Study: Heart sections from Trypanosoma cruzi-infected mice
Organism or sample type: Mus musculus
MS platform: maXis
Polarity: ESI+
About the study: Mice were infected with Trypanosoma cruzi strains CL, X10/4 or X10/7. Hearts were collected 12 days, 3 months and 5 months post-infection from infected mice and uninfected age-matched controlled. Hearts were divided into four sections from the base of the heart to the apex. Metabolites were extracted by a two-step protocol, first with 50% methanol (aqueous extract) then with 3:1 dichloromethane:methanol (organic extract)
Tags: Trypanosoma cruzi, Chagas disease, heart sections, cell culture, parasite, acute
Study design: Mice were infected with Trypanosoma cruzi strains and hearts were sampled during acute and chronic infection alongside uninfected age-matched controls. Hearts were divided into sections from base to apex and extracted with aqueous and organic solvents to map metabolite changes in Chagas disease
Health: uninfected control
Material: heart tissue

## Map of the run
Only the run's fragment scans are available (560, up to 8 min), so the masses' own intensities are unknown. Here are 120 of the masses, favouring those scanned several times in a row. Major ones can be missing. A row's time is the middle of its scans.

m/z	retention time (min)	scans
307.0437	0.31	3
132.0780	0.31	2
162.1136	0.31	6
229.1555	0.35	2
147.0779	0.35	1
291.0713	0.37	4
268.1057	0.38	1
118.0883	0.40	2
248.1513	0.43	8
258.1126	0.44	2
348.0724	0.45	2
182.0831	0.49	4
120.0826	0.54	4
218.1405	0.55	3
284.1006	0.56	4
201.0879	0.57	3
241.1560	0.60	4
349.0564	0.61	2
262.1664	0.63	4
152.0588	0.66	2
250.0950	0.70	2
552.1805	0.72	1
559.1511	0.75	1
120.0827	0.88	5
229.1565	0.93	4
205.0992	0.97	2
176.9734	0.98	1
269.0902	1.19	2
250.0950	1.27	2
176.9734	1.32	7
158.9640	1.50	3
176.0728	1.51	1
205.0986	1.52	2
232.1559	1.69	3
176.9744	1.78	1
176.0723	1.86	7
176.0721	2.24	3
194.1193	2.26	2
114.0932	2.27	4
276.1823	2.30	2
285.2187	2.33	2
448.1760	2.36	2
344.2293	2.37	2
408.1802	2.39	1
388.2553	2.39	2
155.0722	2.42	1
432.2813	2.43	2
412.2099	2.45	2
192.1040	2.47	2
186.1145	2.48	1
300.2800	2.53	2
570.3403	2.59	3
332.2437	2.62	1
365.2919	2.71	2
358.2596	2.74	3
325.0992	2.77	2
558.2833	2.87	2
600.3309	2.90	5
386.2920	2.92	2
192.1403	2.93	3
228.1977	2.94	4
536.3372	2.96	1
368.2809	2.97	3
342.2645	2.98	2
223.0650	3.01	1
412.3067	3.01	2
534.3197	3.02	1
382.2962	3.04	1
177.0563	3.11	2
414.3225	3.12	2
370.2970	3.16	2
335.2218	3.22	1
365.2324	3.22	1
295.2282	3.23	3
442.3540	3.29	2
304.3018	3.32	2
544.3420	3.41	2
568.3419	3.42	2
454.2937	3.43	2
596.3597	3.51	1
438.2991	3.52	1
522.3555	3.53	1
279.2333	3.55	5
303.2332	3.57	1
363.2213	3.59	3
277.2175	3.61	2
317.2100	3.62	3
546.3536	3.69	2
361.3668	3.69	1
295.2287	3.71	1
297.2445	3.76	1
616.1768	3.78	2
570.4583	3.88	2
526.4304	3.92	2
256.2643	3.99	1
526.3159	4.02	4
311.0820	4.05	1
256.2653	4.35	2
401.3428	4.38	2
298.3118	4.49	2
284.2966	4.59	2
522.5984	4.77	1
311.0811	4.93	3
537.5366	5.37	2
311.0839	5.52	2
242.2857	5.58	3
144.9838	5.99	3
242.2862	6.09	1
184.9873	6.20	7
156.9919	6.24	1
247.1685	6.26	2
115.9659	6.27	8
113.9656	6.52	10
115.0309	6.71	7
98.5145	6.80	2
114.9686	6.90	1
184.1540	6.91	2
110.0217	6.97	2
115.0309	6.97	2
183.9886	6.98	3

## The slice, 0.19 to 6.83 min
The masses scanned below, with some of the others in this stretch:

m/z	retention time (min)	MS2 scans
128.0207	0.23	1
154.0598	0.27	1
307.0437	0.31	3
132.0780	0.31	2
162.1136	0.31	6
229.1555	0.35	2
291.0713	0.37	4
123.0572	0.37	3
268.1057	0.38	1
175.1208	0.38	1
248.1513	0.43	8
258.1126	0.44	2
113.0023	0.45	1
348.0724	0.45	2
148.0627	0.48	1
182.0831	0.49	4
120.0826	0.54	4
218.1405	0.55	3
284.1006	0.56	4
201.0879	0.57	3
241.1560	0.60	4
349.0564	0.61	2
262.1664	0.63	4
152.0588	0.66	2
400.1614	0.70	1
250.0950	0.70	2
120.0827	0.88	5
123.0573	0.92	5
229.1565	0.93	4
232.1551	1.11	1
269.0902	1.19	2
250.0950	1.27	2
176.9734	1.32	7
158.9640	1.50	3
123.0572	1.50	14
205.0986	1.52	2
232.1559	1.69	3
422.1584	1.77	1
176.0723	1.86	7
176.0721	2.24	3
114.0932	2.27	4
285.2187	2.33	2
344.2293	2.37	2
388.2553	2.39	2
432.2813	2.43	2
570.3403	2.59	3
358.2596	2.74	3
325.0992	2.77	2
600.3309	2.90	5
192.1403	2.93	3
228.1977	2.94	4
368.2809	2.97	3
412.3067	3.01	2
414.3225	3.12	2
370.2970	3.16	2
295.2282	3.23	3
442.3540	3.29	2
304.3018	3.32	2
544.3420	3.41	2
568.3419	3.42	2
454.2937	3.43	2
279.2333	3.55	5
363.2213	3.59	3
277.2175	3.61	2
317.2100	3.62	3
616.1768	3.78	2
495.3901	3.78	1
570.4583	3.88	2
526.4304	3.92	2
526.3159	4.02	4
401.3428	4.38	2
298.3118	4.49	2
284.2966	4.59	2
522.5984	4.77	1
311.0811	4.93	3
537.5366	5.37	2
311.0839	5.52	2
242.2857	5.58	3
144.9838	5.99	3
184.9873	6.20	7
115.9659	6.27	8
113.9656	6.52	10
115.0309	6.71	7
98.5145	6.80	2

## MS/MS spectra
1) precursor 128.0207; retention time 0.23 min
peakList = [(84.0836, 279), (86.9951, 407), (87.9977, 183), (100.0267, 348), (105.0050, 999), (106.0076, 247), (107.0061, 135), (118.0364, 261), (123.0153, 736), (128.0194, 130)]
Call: Likely magnesium adduct ion: MgC3H6NO3+. A better scan would help confirm this. Confidence 0.69.

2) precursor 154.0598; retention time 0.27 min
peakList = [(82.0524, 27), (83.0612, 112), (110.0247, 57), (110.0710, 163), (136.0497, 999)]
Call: Ion formula probably C6H8N3O2+. A better scan would help confirm this.

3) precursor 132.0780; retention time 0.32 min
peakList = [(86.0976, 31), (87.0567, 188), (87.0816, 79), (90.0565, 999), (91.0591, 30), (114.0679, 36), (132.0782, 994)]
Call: Ion formula probably C4H10N3O2+. A better scan would help confirm this. Confidence 0.59.
Assigned peaks: 87.0567 = C3H7N2O+ (loss of CH3NO) | 90.0565 = C3H8NO2+ (loss of CH2N2) | 132.0782 = C4H10N3O2+ precursor
Candidates for C4H9N3O2 [M+H]+, with the chance of each: Creatine, CN(CC(=O)O)C(=N)N (0.46) | none of these (0.54)

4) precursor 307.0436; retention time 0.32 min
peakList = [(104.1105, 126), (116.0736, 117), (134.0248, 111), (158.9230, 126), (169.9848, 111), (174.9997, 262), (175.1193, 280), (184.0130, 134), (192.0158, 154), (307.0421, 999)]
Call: No confident formula. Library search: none.

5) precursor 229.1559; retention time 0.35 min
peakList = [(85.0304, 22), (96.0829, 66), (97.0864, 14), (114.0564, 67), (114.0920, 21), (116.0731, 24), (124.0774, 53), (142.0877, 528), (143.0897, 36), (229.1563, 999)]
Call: [M]+ of C11H21N2O3; best candidate, uncertain: Tmap, CC(C(=O)N1CCCC1C(=O)[O-])[N+](C)(C)C. Confidence 0.69.
Assigned peaks: 85.0304 = C4H5O2+ | 96.0829 = C6H10N+ | 114.0564 = C5H8NO2+ | 116.0731 = C5H10NO2+ | 124.0774 = C7H10NO+ | 142.0877 = C7H12NO2+ (loss of C4H9NO) | 229.1563 = C11H21N2O3+ precursor
Candidates, with the chance of each: Tmap, CC(C(=O)N1CCCC1C(=O)[O-])[N+](C)(C)C as [M]+ (0.69) | C[N+](C)(C)CCC(=O)N1CCCC1C(=O)O as [M]+ (in silico) (0.03) | none of these (0.28)

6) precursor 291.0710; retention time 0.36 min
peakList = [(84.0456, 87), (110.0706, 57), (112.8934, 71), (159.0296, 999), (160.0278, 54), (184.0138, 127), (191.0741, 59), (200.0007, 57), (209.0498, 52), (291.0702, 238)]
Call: [M+Na]+ of C10H12N4O5; best candidate, uncertain: Inosine, O=c1nc[nH]c2c1ncn2C1OC(CO)C(O)C1O. Confidence 0.69. Likely class: Purine nucleosides. A better scan would help confirm this.
Assigned peaks: 84.0456 = C4H6NO+ | 159.0296 = C5H4N4NaO+ | 291.0702 = C10H12N4NaO5+ precursor
Candidates for C10H12N4O5 [M+Na]+, with the chance of each: Inosine, O=c1nc[nH]c2c1ncn2C1OC(CO)C(O)C1O (0.69) | Allopurinol riboside, OCC1OC(n2ncc3c(O)ncnc32)C(O)C1O (0.04) | none of these (0.27)

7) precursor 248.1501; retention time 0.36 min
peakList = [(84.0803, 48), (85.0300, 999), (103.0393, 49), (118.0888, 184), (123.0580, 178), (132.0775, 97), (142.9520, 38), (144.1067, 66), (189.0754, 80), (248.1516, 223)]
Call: A weak lead: CAR 4:0;O, C11H21NO5, [M+H]+. A better scan would help confirm this. Confidence 0.60.
Assigned peaks: 84.0803 = C5H10N+ | 85.0300 = C4H5O2+ | 103.0393 = C4H7O3+ | 118.0888 = C5H12NO2+ | 248.1516 = C11H22NO5+ precursor

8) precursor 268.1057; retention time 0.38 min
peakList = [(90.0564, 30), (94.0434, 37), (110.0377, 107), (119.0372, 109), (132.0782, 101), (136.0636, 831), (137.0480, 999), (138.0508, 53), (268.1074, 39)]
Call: Likely Adenosine, Nc1ncnc2c1ncn2C1OC(CO)C(O)C1O (C10H13N5O4, [M+H]+). Confidence 0.80.
Assigned peaks: 119.0372 = C5H3N4+ | 132.0782 = C4H10N3O2+ | 136.0636 = C5H6N5+ protonated adenine | 137.0480 = C5H5N4O+ | 268.1074 = C10H14N5O4+ precursor
Candidates for C10H13N5O4 [M+H]+, with the chance of each: Adenosine, Nc1ncnc2c1ncn2C1OC(CO)C(O)C1O (0.80) | none of these (0.20)

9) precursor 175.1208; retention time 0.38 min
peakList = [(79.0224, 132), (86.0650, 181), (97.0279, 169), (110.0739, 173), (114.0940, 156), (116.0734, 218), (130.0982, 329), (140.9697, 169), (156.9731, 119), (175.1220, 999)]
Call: Ion formula C6H15N4O2+; adduct and structure open. A better scan would help confirm this.

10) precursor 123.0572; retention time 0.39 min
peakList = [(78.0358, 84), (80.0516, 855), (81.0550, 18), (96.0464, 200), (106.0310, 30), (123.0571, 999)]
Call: Ion formula probably C4H12O2P+. Possibly formed in the source. Much of the strong signal is not assigned to this ion.

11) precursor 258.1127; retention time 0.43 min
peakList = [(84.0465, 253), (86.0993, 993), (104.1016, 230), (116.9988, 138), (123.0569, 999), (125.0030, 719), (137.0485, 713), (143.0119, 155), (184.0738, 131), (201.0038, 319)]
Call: Ion formula probably C8H21NO6P+. A better scan would help confirm this. Confidence 0.90.
Assigned peaks: 84.0465 = C4H6NO+ | 143.0119 = C2H8O5P+ | 184.0738 = C5H15NO4P+ (loss of C3H6O2)

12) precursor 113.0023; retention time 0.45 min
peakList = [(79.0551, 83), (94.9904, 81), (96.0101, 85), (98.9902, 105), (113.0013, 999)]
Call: Reads as inorganic or metal-containing ion. A better scan would help confirm this. Confidence 0.69.

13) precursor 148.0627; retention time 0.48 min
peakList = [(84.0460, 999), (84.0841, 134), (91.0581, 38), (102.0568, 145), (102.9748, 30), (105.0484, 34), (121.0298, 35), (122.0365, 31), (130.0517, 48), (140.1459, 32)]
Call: By mass alone: 102.0568 C4H8NO2+, 84.0460 C4H6NO+. No confident formula. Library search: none.

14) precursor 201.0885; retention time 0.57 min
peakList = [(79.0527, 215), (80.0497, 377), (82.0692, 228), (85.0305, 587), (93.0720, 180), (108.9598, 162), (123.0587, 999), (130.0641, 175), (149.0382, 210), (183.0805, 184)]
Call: Ion formula probably C8H13N2O4+. A better scan would help confirm this. Much of the strong signal is not assigned to this ion.

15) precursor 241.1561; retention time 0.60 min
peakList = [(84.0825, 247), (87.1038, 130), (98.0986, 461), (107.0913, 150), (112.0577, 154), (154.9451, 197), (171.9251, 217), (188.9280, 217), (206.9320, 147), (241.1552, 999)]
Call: Ion formula probably C12H21N2O3+. A better scan would help confirm this.

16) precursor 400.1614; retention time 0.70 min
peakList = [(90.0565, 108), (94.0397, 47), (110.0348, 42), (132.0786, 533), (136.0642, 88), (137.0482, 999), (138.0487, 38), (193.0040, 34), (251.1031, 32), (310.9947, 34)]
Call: By mass alone: 90.0565 C3H8NO2+. No confident formula. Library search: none.

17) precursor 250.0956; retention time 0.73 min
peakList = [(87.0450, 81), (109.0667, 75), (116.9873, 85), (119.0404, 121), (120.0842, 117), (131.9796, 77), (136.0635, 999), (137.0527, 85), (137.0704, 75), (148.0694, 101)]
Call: Ion C10H12N5O3+, likely [M+H]+ of C10H11N5O3; structure open. A better scan would help confirm this. Confidence 0.75.
Assigned peaks: 87.0450 = C4H7O2+ | 109.0667 = C7H9O+ | 136.0635 = C5H6N5+

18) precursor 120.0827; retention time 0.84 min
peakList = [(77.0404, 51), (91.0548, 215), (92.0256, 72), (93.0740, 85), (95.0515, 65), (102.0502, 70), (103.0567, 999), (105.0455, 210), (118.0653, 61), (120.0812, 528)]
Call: Neutral losses: NH3 to 103.0567. No confident formula. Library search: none.

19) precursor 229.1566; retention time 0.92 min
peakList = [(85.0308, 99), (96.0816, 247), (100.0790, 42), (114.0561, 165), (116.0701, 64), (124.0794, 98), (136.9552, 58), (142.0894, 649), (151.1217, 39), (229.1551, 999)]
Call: Ion formula C11H21N2O3+; adduct and structure open. A better scan would help confirm this.

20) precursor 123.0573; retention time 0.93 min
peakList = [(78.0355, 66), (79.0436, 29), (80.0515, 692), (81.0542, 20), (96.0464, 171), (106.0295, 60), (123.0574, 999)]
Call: Neutral losses: HCN to 96.0464, HNCO to 80.0515. By mass alone: 96.0464 C5H6NO+, 80.0515 C5H6N+. No confident formula. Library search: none.

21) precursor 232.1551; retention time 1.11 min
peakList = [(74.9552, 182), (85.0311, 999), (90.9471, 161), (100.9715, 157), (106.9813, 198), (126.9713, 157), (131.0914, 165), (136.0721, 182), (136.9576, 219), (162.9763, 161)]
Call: Ion formula C11H22NO4+; adduct and structure open. A better scan would help confirm this. Much of the strong signal is not assigned to this ion.

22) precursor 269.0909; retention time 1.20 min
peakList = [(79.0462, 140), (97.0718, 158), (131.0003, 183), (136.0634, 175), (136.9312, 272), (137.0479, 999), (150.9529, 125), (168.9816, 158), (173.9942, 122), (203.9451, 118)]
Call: Ion C10H13N4O5+, likely [M+H]+ of C10H12N4O5; structure open. A better scan would help confirm this. Confidence 0.86.
Assigned peaks: 137.0479 = C5H5N4O+
Candidates for C10H12N4O5 [M+H]+, with the chance of each: Allopurinol riboside, OCC1OC(n2ncc3c(O)ncnc32)C(O)C1O (0.32) | Inosine, O=c1nc[nH]c2c1ncn2C1OC(CO)C(O)C1O (0.13) | none of these (0.55)

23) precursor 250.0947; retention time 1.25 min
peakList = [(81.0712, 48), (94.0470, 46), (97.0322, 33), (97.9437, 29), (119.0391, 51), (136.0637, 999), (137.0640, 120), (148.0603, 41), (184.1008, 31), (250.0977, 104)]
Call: Ion C10H12N5O3+, likely [M+H]+ of C10H11N5O3; structure open. A better scan would help confirm this. Confidence 0.75.
Assigned peaks: 81.0712 = C6H9+ | 136.0637 = C5H6N5+ | 250.0977 = C10H12N5O3+ precursor

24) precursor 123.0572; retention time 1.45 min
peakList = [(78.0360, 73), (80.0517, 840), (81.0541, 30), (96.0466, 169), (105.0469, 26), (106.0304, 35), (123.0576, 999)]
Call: Ion formula probably C4H12O2P+. Possibly formed in the source. Much of the strong signal is not assigned to this ion.

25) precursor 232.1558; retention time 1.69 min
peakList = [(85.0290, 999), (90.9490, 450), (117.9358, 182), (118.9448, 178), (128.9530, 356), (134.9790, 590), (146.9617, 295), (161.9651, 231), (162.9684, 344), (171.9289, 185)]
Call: Ion formula C11H22NO4+; adduct and structure open. A better scan would help confirm this. Much of the strong signal is not assigned to this ion.

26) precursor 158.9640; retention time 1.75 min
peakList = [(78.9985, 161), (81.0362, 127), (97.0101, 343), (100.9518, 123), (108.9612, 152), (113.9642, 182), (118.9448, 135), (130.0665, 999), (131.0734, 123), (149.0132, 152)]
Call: Reads as salt cluster ion. A better scan would help confirm this. Confidence 0.78.

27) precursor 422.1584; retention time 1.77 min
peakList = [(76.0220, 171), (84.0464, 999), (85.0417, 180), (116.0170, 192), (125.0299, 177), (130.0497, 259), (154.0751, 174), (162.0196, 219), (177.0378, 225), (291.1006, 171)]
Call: Ion C16H28N3O8S+, likely [M+H]+ of C16H27N3O8S; structure open. A better scan would help confirm this. Confidence 0.71.
Assigned peaks: 76.0220 = C2H6NS+ | 84.0464 = C4H6NO+ | 85.0417 = C3H5N2O+ | 116.0170 = C4H6NOS+ | 130.0497 = C5H8NO3+ | 177.0378 = C10H9OS+

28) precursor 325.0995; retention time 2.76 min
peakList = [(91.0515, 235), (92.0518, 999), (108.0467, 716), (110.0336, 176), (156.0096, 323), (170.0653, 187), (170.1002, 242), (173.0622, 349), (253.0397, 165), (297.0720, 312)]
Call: Ion C13H17N4O4S+, likely [M+H]+ of C13H16N4O4S; structure open. A better scan would help confirm this. Confidence 0.91.
Assigned peaks: 91.0515 = C2H7N2O2+ | 92.0518 = C6H6N+ | 108.0467 = C6H6NO+ | 170.0653 = C8H12NOS+ | 173.0622 = C11H9O2+ | 253.0397 = C9H9N4O3S+ (loss of C4H8O)

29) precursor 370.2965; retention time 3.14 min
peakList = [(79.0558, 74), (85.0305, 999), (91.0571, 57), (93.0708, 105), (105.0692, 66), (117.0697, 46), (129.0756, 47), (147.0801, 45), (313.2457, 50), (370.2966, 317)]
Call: A weak lead: CAR 14:1, C21H40NO4, [M]+. Confidence 0.60.
Assigned peaks: 79.0558 = C6H7+ | 85.0305 = C4H5O2+ | 93.0708 = C7H9+ | 105.0692 = C8H9+ | 117.0697 = C9H9+ | 370.2966 = C21H40NO4+ precursor

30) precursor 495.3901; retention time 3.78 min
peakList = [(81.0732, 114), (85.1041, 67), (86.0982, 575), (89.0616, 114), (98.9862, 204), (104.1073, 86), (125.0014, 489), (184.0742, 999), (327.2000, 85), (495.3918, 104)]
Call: By mass alone: 104.1073 C5H14NO+, 89.0616 C4H9O2+, 86.0982 C5H12N+. No confident formula. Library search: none.

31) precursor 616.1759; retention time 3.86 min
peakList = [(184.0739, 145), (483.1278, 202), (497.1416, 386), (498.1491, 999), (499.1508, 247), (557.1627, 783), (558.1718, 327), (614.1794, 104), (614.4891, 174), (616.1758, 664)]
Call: Formula candidates: C28H30N3O13+, score 0.08. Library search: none.

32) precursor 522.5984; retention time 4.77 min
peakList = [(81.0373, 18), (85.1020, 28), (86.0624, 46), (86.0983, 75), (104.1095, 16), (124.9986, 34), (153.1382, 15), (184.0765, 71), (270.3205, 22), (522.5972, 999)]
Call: By mass alone: 104.1095 C5H14NO+, 86.0983 C5H12N+, 86.0624 C4H8NO+, 85.1020 C6H13+. No confident formula. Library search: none.

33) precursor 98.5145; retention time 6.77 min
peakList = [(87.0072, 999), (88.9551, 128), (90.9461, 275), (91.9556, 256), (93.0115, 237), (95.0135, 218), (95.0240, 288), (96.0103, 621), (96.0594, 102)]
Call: No confident formula. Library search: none.

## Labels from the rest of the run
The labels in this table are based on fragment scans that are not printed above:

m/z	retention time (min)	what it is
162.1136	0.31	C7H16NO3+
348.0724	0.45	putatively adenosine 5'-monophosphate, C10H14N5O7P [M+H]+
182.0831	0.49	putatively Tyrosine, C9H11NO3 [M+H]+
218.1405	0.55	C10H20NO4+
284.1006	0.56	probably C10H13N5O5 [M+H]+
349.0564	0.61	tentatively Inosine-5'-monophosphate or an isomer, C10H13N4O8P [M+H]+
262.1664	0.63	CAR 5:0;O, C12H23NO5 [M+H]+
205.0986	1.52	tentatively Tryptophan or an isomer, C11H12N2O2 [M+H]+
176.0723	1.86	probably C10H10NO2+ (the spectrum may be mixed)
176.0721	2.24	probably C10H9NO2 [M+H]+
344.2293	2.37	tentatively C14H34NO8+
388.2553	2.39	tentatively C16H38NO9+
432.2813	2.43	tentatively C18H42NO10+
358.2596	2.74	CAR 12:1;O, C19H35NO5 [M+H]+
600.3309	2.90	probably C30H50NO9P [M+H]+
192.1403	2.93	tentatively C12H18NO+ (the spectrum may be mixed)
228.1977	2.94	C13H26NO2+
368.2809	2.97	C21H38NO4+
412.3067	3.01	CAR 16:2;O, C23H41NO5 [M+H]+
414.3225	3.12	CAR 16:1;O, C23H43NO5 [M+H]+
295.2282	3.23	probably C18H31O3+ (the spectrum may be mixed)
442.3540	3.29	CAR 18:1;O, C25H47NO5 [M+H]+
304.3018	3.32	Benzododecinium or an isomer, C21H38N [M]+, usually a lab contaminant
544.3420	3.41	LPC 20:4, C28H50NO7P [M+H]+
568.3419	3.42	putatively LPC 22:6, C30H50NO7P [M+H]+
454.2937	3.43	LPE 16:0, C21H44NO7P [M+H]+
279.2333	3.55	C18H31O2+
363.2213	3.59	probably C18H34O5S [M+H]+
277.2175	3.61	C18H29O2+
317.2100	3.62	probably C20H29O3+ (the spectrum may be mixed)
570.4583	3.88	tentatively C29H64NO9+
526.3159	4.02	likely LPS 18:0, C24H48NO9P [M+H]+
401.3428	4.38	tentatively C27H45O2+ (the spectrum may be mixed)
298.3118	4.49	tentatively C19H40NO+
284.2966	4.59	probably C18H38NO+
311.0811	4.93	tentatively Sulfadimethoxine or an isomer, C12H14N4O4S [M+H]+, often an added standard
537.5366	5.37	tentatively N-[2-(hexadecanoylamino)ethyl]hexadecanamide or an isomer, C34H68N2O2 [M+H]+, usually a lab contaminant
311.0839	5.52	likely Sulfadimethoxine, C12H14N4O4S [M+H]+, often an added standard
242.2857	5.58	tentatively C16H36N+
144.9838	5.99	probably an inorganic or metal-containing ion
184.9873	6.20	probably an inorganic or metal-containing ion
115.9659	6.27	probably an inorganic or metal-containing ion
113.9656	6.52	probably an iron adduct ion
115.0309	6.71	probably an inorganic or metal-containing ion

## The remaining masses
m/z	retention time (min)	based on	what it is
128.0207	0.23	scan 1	probably a magnesium adduct ion
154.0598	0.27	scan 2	tentatively C6H8N3O2+
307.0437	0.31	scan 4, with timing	probably [M+K]+ of the molecule that gives 291.0713 (tentatively Inosine)
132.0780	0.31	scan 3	tentatively C4H10N3O2+
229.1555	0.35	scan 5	tentatively Tmap, C11H21N2O3 [M]+
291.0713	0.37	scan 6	tentatively Inosine, C10H12N4O5 [M+Na]+
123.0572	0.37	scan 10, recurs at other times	tentatively C4H12O2P+ (the spectrum may be mixed) (perhaps background, or a peak's tail)
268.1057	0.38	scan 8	likely Adenosine, C10H13N5O4 [M+H]+
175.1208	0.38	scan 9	probably C6H15N4O2+
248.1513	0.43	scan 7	tentatively CAR 4:0;O, C11H21NO5 [M+H]+
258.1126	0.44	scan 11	tentatively C8H21NO6P+
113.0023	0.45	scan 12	probably an inorganic or metal-containing ion
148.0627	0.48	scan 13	unlabelled
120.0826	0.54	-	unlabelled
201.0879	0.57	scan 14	tentatively C8H13N2O4+ (the spectrum may be mixed)
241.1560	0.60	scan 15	tentatively C12H21N2O3+
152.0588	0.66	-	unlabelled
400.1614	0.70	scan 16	unlabelled
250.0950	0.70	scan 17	probably C10H11N5O3 [M+H]+
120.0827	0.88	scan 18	unlabelled
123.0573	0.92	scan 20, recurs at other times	unlabelled (perhaps background, or a peak's tail)
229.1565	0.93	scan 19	probably C11H21N2O3+
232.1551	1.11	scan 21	probably C11H22NO4+ (the spectrum may be mixed)
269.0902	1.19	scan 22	probably C10H12N4O5 [M+H]+
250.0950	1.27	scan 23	probably C10H11N5O3 [M+H]+
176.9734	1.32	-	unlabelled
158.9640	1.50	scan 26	probably a salt cluster ion
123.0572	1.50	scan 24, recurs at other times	tentatively C4H12O2P+ (the spectrum may be mixed) (perhaps background, or a peak's tail)
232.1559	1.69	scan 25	probably C11H22NO4+ (the spectrum may be mixed)
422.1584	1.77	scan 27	probably C16H27N3O8S [M+H]+
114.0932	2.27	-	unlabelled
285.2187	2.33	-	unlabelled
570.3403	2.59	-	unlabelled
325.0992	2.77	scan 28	probably C13H16N4O4S [M+H]+
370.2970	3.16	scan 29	tentatively CAR 14:1, C21H40NO4 [M]+
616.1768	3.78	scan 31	unlabelled
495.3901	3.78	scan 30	unlabelled
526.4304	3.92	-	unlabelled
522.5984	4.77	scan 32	unlabelled
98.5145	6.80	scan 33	unlabelled

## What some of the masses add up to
- At 0.37 min, 2 masses probably come from one molecule, tentatively Inosine (C10H12N4O5): 291.0713 [M+Na]+ and 307.0437 [M+K]+.